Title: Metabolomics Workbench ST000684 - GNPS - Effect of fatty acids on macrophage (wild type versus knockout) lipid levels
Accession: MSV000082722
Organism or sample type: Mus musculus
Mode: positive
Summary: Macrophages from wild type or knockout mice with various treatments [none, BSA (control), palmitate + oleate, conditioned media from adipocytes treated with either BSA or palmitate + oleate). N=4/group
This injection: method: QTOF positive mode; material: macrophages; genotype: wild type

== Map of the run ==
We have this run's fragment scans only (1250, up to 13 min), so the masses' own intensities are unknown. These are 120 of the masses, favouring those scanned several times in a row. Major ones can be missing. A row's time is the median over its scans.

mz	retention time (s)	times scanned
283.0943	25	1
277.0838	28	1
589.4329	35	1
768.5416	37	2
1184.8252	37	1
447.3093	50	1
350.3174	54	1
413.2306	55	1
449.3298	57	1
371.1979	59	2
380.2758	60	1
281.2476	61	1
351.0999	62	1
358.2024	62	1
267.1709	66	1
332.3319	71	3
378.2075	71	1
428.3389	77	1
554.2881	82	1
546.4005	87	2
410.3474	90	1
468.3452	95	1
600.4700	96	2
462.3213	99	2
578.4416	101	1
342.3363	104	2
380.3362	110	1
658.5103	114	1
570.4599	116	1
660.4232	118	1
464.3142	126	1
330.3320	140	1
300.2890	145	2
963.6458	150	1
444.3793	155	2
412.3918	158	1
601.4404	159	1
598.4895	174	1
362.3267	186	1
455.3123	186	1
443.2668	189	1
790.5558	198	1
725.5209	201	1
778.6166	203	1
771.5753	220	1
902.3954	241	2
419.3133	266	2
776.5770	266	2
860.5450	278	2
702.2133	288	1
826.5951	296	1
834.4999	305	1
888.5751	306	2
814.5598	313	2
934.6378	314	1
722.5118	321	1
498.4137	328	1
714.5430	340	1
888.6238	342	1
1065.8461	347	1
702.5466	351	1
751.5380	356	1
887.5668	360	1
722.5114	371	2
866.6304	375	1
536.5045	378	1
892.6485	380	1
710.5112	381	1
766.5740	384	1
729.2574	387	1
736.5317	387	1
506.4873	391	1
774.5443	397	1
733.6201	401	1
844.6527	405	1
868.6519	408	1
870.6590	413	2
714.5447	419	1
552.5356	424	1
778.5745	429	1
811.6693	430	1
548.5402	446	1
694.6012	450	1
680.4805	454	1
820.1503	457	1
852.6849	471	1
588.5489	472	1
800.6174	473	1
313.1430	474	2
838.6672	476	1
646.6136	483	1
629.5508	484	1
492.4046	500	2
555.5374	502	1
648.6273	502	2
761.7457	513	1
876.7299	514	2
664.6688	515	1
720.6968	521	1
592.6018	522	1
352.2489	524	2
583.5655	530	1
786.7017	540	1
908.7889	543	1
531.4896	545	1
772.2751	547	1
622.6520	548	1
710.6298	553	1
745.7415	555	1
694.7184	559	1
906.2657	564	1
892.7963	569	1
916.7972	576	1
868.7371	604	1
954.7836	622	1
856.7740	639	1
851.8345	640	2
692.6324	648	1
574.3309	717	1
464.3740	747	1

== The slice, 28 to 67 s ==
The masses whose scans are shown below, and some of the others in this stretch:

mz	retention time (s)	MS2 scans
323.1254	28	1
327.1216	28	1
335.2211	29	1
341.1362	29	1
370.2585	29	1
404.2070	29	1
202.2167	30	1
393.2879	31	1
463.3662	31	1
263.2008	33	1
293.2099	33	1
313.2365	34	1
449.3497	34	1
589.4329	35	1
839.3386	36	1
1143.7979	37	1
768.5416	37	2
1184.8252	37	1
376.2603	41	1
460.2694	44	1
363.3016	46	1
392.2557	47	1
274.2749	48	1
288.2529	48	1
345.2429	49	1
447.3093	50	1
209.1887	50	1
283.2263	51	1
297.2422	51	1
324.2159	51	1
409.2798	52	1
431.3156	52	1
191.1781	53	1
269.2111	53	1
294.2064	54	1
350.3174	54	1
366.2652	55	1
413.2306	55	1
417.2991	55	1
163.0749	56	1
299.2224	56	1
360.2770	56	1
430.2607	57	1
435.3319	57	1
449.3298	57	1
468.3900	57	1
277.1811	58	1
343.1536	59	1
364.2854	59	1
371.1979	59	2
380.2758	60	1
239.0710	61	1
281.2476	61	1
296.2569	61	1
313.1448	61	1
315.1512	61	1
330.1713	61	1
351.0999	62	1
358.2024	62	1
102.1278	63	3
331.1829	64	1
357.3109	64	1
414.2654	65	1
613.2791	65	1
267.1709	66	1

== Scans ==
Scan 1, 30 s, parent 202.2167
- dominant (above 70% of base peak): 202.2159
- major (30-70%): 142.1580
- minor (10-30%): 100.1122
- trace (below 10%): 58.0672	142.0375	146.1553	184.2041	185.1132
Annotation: Likely formula C12H27NO ([M+H]+, ion C12H28NO+). Estimated probability 0.96.
Ranked candidates for C12H27NO [M+H]+: 4-(dibutylamino)butan-2-ol, CCCCN(CCCC)CCC(C)O (in silico) (16%) | something else (84%)
Peak formulas, by exact mass: 202.2159: precursor | 142.1580: C9H20N+ loss of C3H8O | 100.1122: C6H14N+ loss of C6H14O

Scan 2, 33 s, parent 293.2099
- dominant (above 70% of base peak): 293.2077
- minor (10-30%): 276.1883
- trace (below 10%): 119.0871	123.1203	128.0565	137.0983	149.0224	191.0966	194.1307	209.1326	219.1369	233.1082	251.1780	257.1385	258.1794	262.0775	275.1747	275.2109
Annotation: Not annotated.

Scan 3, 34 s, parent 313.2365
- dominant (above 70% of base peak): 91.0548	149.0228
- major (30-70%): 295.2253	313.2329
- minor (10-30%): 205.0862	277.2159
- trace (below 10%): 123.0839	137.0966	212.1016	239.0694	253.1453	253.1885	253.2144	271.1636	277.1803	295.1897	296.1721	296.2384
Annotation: Likely formula C18H32O4 ([M+H]+, ion C18H33O4+). Estimated probability 0.90.
Peak formulas, by exact mass: 295.2253: C18H31O3+ loss of H2O | 277.2159: C18H29O2+ loss of 2 H2O | 253.2144: C16H29O2+ loss of C2H4O2 | 91.0548: C7H7+

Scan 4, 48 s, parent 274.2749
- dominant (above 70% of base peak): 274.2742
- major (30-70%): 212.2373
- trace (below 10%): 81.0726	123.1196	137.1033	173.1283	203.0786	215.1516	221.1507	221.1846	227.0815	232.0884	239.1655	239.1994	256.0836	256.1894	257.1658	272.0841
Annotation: Best ion formula, uncertain: C16H36NO2+. Estimated probability 0.84.
Ranked candidates: Palmitic acid, CCCCCCCCCCCCCCCC(=O)O as [M+NH4]+ (11%) | 2-[2-(dodecylamino)ethoxy]ethanol, CCCCCCCCCCCCNCCOCCO as [M+H]+ (4%) | something else (85%)
Peak formulas, by exact mass: 274.2742: precursor | 212.2373: C14H30N+ loss of C2H6O2

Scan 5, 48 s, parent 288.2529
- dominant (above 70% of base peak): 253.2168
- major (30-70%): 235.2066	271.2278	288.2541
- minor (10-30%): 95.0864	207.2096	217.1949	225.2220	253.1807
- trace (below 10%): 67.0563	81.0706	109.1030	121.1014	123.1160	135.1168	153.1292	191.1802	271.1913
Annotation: Likely formula C16H30O3 ([M+NH4]+, ion C16H34NO3+). Estimated probability 0.96.
Peak formulas, by exact mass: 288.2541: precursor | 271.2278: C16H31O3+ loss of NH3 | 253.2168: C16H29O2+ loss of H2O + NH3 | 235.2066: C16H27O+ loss of 2 H2O + NH3 | 225.2220: C15H29O+ loss of CH5NO2 | 217.1949: C16H25+ | 207.2096: C15H27+ | 191.1802: C14H23+ | 135.1168: C10H15+ | 123.1160: C9H15+ | 121.1014: C9H13+ | 95.0864: C7H11+ | 81.0706: C6H9+

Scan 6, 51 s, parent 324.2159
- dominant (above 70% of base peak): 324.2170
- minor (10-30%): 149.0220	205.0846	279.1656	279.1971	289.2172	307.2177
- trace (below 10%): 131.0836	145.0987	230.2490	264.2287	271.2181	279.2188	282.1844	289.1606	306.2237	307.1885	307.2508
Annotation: Best ion formula, uncertain: C18H30NO4+. This scan alone may not settle the call.

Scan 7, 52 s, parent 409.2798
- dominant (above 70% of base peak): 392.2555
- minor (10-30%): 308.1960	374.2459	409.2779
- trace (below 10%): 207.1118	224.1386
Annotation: Best ion formula, uncertain: C21H37N4O4+. Estimated probability 0.89.
Ranked candidates for C21H33N3O4 [M+NH4]+: CC(C)(C)C(=O)Nc1cc(NC(=O)C(C)(C)C)c(O)c(NC(=O)C(C)(C)C)c1 (in silico) (17%) | something else (83%)
Peak formulas, by exact mass: 409.2779: precursor | 392.2555: C21H34N3O4+ loss of NH3 | 308.1960: C16H26N3O3+ loss of C5H11NO | 224.1386: C11H18N3O2+ loss of C10H19NO2

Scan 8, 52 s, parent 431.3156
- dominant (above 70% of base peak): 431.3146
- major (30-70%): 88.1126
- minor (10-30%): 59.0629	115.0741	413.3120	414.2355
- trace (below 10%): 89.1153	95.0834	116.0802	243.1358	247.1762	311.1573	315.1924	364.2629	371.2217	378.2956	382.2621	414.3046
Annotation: Best ion formula, uncertain: C27H43O4+. May be an in-source fragment.

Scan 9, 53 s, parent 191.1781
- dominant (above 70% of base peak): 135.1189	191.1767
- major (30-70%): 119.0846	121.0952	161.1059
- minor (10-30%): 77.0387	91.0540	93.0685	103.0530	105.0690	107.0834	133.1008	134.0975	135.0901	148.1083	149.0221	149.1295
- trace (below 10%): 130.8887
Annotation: Fragments with one fitting formula: 133.1008 C10H13+, 119.0846 C9H11+, 105.0690 C8H9+, 91.0540 C7H7+, 77.0387 C6H5+. Possible markers: 91.0540 (benzyl or tropylium).

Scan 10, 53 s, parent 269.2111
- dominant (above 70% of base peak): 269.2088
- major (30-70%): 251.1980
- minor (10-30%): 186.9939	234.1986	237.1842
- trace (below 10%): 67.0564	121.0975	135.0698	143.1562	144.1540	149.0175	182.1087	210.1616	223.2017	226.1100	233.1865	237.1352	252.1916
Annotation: Ion formula C16H29O3+; adduct and structure open.

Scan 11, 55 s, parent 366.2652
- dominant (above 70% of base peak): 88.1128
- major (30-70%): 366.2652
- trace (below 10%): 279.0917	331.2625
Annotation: Best ion formula, uncertain: C21H36NO4+. Estimated probability 0.85.
Ranked candidates for C21H35NO4 [M+H]+: CCCCCCCCCCCCNC(Cc1ccc(O)c(O)c1)C(=O)O (5%) | something else (95%)
Peak formulas, by exact mass: 366.2652: precursor | 88.1128: C5H14N+

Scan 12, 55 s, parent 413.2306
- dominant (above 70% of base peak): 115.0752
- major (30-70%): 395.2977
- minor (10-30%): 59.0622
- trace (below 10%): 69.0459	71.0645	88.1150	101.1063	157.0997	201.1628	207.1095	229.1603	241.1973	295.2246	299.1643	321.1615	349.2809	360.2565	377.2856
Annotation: Best ion formula, uncertain: C23H34NaO5+. Estimated probability 0.52.
Peak formulas, by exact mass: 299.1643: C19H23O3+ | 201.1628: C15H21+ | 115.0752: C6H11O2+

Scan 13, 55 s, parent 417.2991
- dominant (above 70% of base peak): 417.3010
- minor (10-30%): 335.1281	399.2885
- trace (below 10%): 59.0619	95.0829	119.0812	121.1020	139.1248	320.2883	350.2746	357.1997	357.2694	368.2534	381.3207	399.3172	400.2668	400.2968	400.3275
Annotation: Precursor loses H2O to 399.2885, HCl to 381.3207. Fragments with one fitting formula: 119.0812 C4H11N2O2+.

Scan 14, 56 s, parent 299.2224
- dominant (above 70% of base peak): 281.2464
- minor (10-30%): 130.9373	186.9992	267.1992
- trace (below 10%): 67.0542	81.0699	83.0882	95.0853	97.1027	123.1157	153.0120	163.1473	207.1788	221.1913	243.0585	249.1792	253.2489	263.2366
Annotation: Fragments with one fitting formula: 163.1473 C12H19+, 95.0853 C7H11+, 81.0699 C6H9+, 67.0542 C5H7+.

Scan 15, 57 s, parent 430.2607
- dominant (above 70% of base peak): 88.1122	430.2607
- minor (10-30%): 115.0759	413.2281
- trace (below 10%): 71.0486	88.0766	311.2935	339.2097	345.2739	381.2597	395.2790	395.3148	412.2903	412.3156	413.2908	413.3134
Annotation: Fragments with one fitting formula: 115.0759 C6H11O2+, 88.1122 C5H14N+.

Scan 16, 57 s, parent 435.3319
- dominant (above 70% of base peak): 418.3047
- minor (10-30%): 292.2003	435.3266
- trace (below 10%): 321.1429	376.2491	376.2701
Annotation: Tentative formulas, best first: C24H43N4O3+ 0.90. The first would be C24H42N4O3 as [M+H]+. If C24H43N4O3+: peaks explained: 418.3047 C24H40N3O3+, 292.2003 C16H26N3O2+. Precursor loses NH3 to 418.3047.

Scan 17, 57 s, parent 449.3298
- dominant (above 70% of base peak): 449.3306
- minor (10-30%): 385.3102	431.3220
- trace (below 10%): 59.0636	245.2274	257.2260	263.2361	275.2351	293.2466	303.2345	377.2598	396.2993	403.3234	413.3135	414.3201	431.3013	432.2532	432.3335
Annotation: Precursor loses CH2O2 to 403.3234.

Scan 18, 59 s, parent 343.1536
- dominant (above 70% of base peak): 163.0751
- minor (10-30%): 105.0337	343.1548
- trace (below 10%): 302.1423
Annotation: Tentatively Di(propylene glycol) dibenzoate, CC(COCC(C)OC(=O)c1ccccc1)OC(=O)c1ccccc1 (C20H22O5, [M+H]+). Estimated probability 0.69. Likely class: Benzene and substituted derivatives.
Ranked candidates for C20H22O5 [M+H]+: Di(propylene glycol) dibenzoate, CC(COCC(C)OC(=O)c1ccccc1)OC(=O)c1ccccc1 (69%) | 2-(2-benzoyloxypropoxy)propyl benzoate, CC(COC(=O)c1ccccc1)OCC(C)OC(=O)c1ccccc1 (9%) | 3-(3-benzoyloxypropoxy)propyl benzoate, O=C(OCCCOCCCOC(=O)c1ccccc1)c1ccccc1 (8%) | 2-(1-benzoyloxypropan-2-yloxy)propyl benzoate, CC(COC(=O)c1ccccc1)OC(C)COC(=O)c1ccccc1 (8%) | something else (6%)
Peak formulas, by exact mass: 343.1548: precursor | 163.0751: C10H11O2+ loss of C10H12O3 | 105.0337: C7H5O+

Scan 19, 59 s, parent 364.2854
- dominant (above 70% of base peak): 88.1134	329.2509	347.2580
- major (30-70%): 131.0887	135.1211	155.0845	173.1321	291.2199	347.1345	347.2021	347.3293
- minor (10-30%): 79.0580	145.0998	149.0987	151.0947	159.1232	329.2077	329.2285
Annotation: Ion formula C22H38NO3+; adduct and structure open.

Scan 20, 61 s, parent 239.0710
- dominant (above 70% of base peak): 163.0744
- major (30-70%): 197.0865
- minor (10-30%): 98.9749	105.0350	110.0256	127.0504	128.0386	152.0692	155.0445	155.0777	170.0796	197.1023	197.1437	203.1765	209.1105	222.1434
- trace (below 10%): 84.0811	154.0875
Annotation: Fragments with one fitting formula: 84.0811 C5H10N+.

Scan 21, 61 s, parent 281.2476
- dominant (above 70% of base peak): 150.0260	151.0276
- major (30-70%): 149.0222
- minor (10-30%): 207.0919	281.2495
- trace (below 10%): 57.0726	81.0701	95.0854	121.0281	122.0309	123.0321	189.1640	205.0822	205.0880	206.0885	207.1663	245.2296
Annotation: Best ion formula, uncertain: C18H33O2+. Another ion of the same compound would help confirm this. Much of the strong signal is not assigned to this ion.

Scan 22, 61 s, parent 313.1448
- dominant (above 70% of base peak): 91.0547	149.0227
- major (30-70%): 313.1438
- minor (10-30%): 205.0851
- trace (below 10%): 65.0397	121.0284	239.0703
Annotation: Likely Benzyl butyl phthalate, CCCCOC(=O)c1ccccc1C(=O)OCc1ccccc1 or a close isomer (C19H20O4, [M+H]+). Estimated probability 0.81. Likely class: Benzene and substituted derivatives.
Ranked candidates for C19H20O4 [M+H]+: Benzyl butyl phthalate, CCCCOC(=O)c1ccccc1C(=O)OCc1ccccc1 (45%) | something else (55%)
Peak formulas, by exact mass: 313.1438: precursor | 239.0703: C15H11O3+ loss of C4H10O | 205.0851: C12H13O3+ loss of C7H8O | 149.0227: C8H5O3+ loss of C11H16O | 91.0547: C7H7+

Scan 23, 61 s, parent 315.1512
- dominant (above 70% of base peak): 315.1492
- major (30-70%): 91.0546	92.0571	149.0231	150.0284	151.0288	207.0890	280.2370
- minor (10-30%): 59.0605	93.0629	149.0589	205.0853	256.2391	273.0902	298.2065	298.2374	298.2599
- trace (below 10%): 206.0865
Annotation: Fragments with one fitting formula: 91.0546 C7H7+, 59.0605 C2H7N2+. Possible markers: 91.0546 (benzyl or tropylium).

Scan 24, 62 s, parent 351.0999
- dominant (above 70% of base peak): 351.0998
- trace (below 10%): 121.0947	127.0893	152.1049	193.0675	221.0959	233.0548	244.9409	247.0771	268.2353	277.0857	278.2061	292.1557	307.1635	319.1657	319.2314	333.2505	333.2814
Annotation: Elutes with scan 22, and together they fit one molecule, C19H20O4, as [M+H]+ there and [M+K]+ here. So this ion is probably C19H20KO4+.

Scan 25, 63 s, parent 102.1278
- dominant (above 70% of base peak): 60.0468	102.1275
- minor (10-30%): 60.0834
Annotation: Best ion formula, uncertain: C6H16N+.

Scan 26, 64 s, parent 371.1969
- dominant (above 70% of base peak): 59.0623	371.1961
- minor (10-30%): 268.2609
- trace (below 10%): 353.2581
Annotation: Ion formula C21H27N2O4+; adduct and structure open. Another ion of the same compound would help confirm this. Much of the strong signal is not assigned to this ion.

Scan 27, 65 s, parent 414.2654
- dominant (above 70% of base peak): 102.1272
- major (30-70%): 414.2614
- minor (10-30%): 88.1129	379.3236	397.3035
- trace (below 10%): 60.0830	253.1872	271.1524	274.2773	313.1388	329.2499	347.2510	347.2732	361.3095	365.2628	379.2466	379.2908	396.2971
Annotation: Fragments with one fitting formula: 102.1272 C6H16N+, 88.1129 C5H14N+.

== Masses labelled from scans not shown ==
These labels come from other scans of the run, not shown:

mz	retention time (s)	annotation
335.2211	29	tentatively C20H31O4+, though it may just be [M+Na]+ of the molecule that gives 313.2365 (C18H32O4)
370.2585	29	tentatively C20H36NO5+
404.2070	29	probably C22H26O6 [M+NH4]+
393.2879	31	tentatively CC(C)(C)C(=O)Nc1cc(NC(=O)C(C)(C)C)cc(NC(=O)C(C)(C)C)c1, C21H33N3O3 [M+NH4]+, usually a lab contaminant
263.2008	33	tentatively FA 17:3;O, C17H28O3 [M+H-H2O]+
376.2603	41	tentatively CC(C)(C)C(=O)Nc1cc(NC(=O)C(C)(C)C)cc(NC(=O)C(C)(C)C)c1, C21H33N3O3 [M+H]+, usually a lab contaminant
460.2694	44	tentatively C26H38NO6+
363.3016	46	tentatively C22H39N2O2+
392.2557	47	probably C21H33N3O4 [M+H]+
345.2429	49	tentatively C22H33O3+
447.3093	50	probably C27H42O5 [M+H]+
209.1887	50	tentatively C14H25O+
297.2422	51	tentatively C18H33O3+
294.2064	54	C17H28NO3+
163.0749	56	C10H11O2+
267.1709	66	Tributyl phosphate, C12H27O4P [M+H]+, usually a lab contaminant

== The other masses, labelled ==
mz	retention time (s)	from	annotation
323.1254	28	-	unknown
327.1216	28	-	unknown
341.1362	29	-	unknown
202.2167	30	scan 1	probably C12H27NO [M+H]+
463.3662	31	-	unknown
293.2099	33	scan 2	unknown
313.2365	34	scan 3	probably C18H32O4 [M+H]+
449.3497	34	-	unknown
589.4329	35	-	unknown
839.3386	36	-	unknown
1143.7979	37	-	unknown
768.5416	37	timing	probably [2M+NH4]+ of the molecule that gives 376.2603 (C21H33N3O3), usually a lab contaminant
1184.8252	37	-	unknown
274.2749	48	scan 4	tentatively C16H36NO2+
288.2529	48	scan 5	probably C16H30O3 [M+NH4]+
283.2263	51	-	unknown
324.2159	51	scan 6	tentatively C18H30NO4+
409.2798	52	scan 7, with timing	probably [M+NH4]+ of the molecule that gives 392.2557 (C21H33N3O4)
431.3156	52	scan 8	tentatively C27H43O4+
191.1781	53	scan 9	unknown
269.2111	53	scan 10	probably C16H29O3+
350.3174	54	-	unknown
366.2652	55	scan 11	tentatively C21H36NO4+
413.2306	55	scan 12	tentatively C23H34NaO5+
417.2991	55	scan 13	unknown
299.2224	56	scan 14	unknown
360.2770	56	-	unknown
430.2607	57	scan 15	unknown
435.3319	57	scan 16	unknown
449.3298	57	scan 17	unknown
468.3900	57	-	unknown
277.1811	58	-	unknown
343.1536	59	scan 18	tentatively Di(propylene glycol) dibenzoate, C20H22O5 [M+H]+, usually a lab contaminant
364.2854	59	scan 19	probably C22H38NO3+
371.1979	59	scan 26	probably C21H27N2O4+ (the spectrum may be mixed)
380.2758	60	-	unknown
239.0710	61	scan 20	unknown
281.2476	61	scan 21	tentatively C18H33O2+ (the spectrum may be mixed)
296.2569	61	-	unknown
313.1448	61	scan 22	likely Benzyl butyl phthalate or an isomer, C19H20O4 [M+H]+, usually a lab contaminant
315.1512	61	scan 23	unknown
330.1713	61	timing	probably [M+NH4]+ of the molecule that gives 313.1448 (likely Benzyl butyl phthalate or an isomer), usually a lab contaminant
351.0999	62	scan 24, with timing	probably [M+K]+ of the molecule that gives 313.1448 (likely Benzyl butyl phthalate or an isomer), usually a lab contaminant
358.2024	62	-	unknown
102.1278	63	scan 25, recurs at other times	tentatively C6H16N+ (perhaps background, or a peak's tail)
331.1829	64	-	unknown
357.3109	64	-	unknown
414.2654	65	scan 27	unknown
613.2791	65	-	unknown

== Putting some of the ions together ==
- At 41 s, 2 masses probably come from one molecule, tentatively CC(C)(C)C(=O)Nc1cc(NC(=O)C(C)(C)C)cc(NC(=O)C(C)(C)C)c1 (C21H33N3O3), usually a lab contaminant: 376.2603 [M+H]+ and 768.5416 [2M+NH4]+.
- At 47 s, 2 masses probably come from one molecule, C21H33N3O4: 392.2557 [M+H]+ and 409.2798 [M+NH4]+.
- At 61 s, 3 masses probably come from one molecule, likely Benzyl butyl phthalate or an isomer (C19H20O4), usually a lab contaminant: 313.1448 [M+H]+, 330.1713 [M+NH4]+ and 351.0999 [M+K]+.